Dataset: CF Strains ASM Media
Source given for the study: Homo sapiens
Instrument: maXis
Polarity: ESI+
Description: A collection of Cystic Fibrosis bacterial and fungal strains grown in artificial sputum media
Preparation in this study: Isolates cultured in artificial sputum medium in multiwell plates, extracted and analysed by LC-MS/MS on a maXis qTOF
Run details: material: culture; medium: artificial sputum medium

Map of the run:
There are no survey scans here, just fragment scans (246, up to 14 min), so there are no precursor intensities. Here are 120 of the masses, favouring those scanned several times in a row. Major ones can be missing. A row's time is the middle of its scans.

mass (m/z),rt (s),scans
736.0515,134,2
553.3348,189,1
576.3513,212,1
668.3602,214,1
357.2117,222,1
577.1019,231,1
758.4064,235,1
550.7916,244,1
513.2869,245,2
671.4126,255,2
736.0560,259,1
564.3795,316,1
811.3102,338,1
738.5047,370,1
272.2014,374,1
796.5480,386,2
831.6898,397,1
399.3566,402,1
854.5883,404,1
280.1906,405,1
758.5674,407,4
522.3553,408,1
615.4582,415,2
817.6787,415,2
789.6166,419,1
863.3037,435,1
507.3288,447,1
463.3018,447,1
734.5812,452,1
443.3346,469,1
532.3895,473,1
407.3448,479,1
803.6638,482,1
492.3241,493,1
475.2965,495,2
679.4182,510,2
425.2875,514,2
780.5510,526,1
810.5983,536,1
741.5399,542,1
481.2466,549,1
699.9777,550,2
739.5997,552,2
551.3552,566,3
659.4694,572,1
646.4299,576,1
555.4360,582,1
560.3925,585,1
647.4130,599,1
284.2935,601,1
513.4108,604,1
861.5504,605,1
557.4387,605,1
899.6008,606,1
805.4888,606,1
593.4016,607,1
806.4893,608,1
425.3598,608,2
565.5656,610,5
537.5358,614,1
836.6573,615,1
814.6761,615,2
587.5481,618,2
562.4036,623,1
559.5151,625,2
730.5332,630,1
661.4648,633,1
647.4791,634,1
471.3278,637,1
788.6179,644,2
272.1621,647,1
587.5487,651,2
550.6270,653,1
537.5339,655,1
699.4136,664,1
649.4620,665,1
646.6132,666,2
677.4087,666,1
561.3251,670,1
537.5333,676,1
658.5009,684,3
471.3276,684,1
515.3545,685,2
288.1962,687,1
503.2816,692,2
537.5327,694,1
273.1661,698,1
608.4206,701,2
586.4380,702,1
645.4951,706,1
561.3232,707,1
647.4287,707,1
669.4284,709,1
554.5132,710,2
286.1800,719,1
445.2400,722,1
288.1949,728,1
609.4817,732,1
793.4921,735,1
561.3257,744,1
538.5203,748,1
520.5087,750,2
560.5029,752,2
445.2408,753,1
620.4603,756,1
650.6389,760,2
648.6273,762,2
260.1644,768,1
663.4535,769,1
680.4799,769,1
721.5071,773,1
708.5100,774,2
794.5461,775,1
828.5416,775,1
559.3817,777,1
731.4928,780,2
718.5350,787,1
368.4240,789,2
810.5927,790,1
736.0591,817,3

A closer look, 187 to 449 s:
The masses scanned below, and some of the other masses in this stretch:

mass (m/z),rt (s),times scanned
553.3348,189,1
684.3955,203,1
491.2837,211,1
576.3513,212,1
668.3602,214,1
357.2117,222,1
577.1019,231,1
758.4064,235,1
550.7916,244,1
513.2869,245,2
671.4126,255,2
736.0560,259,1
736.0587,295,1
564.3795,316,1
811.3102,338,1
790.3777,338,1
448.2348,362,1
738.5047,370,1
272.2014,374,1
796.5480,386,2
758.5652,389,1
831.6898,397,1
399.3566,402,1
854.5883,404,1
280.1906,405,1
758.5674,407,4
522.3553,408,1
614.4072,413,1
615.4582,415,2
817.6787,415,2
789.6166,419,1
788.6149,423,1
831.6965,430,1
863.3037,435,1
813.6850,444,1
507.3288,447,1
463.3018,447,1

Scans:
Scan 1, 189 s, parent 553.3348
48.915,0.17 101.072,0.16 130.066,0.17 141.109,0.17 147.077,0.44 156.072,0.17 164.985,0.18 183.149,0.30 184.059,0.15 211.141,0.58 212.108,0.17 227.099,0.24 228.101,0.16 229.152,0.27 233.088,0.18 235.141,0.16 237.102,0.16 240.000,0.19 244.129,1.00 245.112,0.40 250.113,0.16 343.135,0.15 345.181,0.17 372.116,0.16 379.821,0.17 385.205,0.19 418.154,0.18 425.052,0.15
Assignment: Best ion formula, uncertain: C26H45N6O7+.
Peak formulas, by exact mass:
  101.072 = C4H9N2O+
  130.066 = C9H8N+
  147.077 = C5H11N2O3+
  183.149 = C10H19N2O+
  211.141 = C6H19N4O4+
  212.108 = C14H14NO+
  227.099 = C5H15N4O6+
  228.101 = C14H14NO2+
  233.088 = C7H13N4O5+
  235.141 = C8H19N4O4+
  237.102 = C15H13N2O+
  244.129 = C10H18N3O4+
  250.113 = C7H16N5O5+
  343.135 = C12H19N6O6+
  345.181 = C19H25N2O4+
  385.205 = C17H29N4O6+
Structure candidates for C26H44N6O7 [M+H]+, most likely first:
  CC(C)CC(N)C(=O)N1CCCC1C(=O)NC(C(=O)N1CCCC1C(=O)NC(CCC(N)=O)C(=O)O)C(C)C: 0.20
  not listed: 0.80

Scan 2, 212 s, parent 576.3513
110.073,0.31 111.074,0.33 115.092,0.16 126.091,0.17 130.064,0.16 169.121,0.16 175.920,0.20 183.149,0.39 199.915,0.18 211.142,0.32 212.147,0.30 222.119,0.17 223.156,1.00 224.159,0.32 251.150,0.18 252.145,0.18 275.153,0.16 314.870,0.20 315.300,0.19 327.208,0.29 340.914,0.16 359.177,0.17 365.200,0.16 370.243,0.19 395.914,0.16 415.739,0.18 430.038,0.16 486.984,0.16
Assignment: Best ion formula, uncertain: C28H46N7O6+.
Peak formulas, by exact mass:
  126.091 = C7H12NO+
  183.149 = C10H19N2O+
  211.142 = C6H19N4O4+
  222.119 = C6H16N5O4+
  275.153 = C19H19N2+
  315.300 = C18H39N2O2+
Structure candidates for C28H45N7O6 [M+H]+, most likely first:
  CC(C)CC(NC(=O)C1CCCN1C(=O)C(CC(C)C)NC(=O)C(N)Cc1cnc[nH]1)C(=O)N1CCCC1C(=O)O: 0.20
  not listed: 0.80

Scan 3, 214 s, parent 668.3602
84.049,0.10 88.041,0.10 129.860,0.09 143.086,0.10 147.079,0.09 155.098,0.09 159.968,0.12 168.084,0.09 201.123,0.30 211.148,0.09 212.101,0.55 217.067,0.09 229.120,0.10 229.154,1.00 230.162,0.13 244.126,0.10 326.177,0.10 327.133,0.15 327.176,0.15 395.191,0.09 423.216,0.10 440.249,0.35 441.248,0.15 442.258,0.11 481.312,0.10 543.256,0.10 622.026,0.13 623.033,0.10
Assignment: Likely formula C30H49N7O10 ([M+H]+, ion C30H50N7O10+). Class: Peptidomimetics. A better scan would help confirm this.
Peak formulas, by exact mass:
  143.086 = C11H11+
  201.123 = C9H17N2O3+
  211.148 = C16H19+
  229.120 = C11H13N6+
  229.154 = C11H21N2O3+
  230.162 = C9H20N5O2+
  244.126 = C5H18N5O6+
  423.216 = C15H31N6O8+

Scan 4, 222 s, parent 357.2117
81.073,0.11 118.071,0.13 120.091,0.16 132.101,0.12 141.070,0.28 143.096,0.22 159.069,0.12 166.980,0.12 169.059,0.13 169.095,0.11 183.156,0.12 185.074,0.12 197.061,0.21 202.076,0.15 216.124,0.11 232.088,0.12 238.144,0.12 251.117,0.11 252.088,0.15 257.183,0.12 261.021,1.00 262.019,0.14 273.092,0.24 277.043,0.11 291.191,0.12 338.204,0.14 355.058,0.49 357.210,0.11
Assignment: Fragments with one fitting formula: 141.070 C11H9+.

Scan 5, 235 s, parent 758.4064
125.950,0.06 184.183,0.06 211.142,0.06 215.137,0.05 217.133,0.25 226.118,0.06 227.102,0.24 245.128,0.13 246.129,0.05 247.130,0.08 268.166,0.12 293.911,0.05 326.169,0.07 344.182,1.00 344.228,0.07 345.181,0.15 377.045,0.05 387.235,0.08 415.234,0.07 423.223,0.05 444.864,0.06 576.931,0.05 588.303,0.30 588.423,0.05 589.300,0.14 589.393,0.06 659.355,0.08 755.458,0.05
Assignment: Likely formula C37H55N7O10 ([M+H]+, ion C37H56N7O10+). Class: Carboxylic acids and derivatives.
Peak formulas, by exact mass:
  217.133 = C13H17N2O+
  226.118 = C10H16N3O3+
  227.102 = C10H15N2O4+
  245.128 = C14H17N2O2+
  268.166 = C13H22N3O3+
Structure candidates for C37H55N7O10 [M+H]+, most likely first:
  CC(NC(=O)C(N)C(C)C)C(=O)N1CCCC1C(=O)NC(Cc1ccccc1)C(=O)N1CCCC1C(=O)NC(CCC(=O)O)C(=O)NC(C(=O)O)C(C)C (in silico): 0.22
  not listed: 0.78

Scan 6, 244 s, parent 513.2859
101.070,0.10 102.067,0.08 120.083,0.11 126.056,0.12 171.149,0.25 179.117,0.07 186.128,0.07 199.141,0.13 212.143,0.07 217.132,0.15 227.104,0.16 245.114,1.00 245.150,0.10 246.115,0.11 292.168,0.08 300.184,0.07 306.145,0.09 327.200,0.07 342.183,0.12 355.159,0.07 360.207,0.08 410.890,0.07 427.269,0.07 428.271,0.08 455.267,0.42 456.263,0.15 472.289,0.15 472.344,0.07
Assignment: Fragments with one fitting formula: 126.056 C6H8NO2+, 101.070 C4H9N2O+.

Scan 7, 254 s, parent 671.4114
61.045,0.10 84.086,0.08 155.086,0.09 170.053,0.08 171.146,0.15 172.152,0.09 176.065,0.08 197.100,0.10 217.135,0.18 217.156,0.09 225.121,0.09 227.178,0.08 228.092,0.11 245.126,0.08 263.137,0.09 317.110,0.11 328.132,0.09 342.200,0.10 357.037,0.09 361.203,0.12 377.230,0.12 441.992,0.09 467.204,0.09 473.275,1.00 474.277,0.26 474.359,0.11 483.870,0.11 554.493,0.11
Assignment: Best ion formula, uncertain: C35H55N6O7+. A better scan would help confirm this.
Peak formulas, by exact mass:
  155.086 = C12H11+
  217.135 = C13H17N2O+
  217.156 = C10H21N2O3+
  227.178 = C17H23+
  467.204 = C27H31O7+

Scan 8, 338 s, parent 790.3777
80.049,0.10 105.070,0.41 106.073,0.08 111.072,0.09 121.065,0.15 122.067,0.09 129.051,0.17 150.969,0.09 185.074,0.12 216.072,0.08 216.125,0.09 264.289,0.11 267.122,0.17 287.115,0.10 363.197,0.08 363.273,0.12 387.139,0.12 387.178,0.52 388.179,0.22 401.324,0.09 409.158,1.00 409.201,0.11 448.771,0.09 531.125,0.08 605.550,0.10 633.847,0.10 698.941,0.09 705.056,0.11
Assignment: Best ion formula, uncertain: C44H56NO12+. Another ion of the same compound would help confirm this.
Peak formulas, by exact mass:
  80.049 = C5H6N+
  105.070 = C8H9+
  121.065 = C8H9O+
  216.072 = C5H14NO8+
  216.125 = C10H18NO4+
  267.122 = C14H19O5+
  363.197 = C24H27O3+
  363.273 = C19H39O6+
  387.139 = C28H19O2+
  409.158 = C31H21O+
  409.201 = C25H29O5+
  531.125 = C29H23O10+

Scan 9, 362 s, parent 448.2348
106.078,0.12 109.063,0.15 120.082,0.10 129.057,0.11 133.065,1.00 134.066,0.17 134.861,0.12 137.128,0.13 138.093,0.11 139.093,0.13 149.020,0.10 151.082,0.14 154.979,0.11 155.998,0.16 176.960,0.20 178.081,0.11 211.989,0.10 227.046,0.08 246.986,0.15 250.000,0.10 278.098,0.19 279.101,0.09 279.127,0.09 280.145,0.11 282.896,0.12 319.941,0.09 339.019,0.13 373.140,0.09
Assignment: Best ion formula, uncertain: C24H34NO7+. A better scan would help confirm this. Much of the strong signal is not assigned to this ion.

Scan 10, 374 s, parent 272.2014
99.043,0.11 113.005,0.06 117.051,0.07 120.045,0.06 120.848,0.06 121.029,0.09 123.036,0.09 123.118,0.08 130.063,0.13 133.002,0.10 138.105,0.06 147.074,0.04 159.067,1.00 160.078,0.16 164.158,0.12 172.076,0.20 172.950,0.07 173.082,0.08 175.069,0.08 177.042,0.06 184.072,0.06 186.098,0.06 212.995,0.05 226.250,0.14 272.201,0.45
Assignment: Tentatively 2-Nonylquinolin-4(1h)-One, CCCCCCCCCc1cc(=O)c2ccccc2[nH]1 (C18H25NO, [M+H]+). Class: Quinolines and derivatives.
Peak formulas, by exact mass:
  120.045 = C7H6NO+
  172.076 = C11H10NO+
  272.201 = C18H26NO+ (precursor)
Structure candidates for C18H25NO [M+H]+, most likely first:
  2-Nonylquinolin-4(1h)-One, CCCCCCCCCc1cc(=O)c2ccccc2[nH]1: 0.54
  not listed: 0.46

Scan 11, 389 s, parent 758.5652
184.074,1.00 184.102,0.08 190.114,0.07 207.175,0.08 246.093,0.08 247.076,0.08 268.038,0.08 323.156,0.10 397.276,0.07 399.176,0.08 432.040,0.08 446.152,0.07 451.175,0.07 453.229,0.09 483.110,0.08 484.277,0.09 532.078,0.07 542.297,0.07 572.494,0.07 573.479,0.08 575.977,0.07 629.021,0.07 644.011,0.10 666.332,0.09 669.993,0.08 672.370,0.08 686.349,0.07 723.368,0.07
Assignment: Best ion formula, uncertain: C42H81NO8P+.
Peak formulas, by exact mass:
  184.074 = C5H15NO4P+
  207.175 = C14H23O+
  246.093 = C17H12NO+
  247.076 = C17H11O2+

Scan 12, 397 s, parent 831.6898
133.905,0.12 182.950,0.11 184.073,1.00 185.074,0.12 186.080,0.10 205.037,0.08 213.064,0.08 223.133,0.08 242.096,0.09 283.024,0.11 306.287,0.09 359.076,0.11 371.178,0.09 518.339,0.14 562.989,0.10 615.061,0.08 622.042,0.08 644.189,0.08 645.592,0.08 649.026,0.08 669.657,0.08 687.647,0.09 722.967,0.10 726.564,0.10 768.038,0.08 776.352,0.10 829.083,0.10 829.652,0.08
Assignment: Best ion formula, uncertain: C47H96N2O7P+. A better scan would help confirm this.
Peak formulas, by exact mass:
  184.073 = C5H15NO4P+
  205.037 = C6H10N2O4P+
  223.133 = C13H19O3+
  645.592 = C39H82O4P+
  669.657 = C46H85O2+

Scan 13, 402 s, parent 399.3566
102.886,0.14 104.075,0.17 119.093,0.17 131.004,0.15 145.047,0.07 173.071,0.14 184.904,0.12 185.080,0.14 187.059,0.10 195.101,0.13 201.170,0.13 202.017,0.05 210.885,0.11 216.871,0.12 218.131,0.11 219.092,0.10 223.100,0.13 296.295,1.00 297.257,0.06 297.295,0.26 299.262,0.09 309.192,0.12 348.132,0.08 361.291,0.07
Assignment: Best ion formula, uncertain: C23H47N2O3+.

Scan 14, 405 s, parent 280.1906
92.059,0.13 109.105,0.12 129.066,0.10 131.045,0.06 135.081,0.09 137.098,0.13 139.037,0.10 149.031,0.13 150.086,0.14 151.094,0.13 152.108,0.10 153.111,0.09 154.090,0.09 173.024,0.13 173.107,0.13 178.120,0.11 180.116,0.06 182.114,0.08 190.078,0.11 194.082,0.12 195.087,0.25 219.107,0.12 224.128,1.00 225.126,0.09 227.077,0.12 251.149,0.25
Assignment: The ion is C16H26NO3+. Much of the strong signal is not assigned to this ion.

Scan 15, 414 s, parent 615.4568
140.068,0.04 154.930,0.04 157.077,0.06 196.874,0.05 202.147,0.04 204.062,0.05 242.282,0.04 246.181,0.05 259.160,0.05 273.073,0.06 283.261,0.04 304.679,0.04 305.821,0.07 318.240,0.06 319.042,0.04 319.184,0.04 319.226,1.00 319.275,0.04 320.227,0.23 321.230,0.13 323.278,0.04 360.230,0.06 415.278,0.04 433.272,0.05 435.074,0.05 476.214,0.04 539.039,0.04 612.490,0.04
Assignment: Best ion formula, uncertain: C36H64NaO6+. A better scan would help confirm this.
Peak formulas, by exact mass:
  283.261 = C18H35O2+

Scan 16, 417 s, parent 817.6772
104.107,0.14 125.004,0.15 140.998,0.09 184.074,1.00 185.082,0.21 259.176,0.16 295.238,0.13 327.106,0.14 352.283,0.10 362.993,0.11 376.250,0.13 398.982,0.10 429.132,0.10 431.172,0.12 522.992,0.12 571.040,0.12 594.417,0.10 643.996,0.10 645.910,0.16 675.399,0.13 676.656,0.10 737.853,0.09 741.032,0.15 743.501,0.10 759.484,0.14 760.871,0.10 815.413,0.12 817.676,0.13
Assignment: Best ion formula, uncertain: C46H94N2O7P+.

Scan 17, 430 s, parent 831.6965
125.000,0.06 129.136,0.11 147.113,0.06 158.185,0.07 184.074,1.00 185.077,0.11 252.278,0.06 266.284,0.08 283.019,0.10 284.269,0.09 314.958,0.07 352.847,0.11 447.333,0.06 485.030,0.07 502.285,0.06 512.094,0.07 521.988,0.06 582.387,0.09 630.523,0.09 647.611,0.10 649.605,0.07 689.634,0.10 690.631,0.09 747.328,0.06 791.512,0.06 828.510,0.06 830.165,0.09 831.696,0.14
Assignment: Probably SM 42:1;O3, C47H95N2O7P, as [M+H]+.
Peak formulas, by exact mass:
  125.000 = C2H6O4P+
  147.113 = C6H15N2O2+
  184.074 = C5H15NO4P+
  266.284 = C18H36N+
  630.523 = C36H73NO5P+
  831.696 = C47H96N2O7P+ (precursor)

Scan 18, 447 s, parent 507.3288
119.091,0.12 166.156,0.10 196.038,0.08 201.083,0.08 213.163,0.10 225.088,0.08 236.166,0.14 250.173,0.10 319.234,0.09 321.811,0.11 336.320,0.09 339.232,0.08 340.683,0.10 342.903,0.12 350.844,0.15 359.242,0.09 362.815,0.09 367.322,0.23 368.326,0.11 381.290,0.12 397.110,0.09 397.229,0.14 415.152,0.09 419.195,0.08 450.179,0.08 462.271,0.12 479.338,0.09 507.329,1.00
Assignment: Best ion formula, uncertain: C27H48NaO7+. Another ion of the same compound would help confirm this.

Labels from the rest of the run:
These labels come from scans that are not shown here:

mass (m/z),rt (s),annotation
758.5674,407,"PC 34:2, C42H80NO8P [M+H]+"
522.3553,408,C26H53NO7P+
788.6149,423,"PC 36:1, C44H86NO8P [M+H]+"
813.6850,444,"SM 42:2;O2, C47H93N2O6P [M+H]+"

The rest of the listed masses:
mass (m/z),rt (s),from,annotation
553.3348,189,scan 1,tentatively C26H45N6O7+
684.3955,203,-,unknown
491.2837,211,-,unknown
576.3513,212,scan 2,tentatively C28H46N7O6+
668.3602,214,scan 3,probably C30H49N7O10 [M+H]+
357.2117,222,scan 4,unknown
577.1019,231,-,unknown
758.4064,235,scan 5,probably C37H55N7O10 [M+H]+
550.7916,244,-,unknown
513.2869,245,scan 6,unknown
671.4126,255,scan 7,tentatively C35H55N6O7+
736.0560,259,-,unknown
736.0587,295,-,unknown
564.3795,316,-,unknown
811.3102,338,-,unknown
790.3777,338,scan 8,tentatively C44H56NO12+
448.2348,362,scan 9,tentatively C24H34NO7+ (the spectrum may be mixed)
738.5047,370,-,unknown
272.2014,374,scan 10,"tentatively 2-Nonylquinolin-4(1h)-One, C18H25NO [M+H]+"
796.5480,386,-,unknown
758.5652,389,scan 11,tentatively C42H81NO8P+
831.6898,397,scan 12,tentatively C47H96N2O7P+
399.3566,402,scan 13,tentatively C23H47N2O3+
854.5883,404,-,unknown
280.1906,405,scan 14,probably C16H26NO3+ (the spectrum may be mixed)
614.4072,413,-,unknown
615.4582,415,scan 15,tentatively C36H64NaO6+
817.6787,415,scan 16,tentatively C46H94N2O7P+
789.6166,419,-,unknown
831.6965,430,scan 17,"likely SM 42:1;O3, C47H95N2O7P [M+H]+"
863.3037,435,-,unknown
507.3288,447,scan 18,tentatively C27H48NaO7+
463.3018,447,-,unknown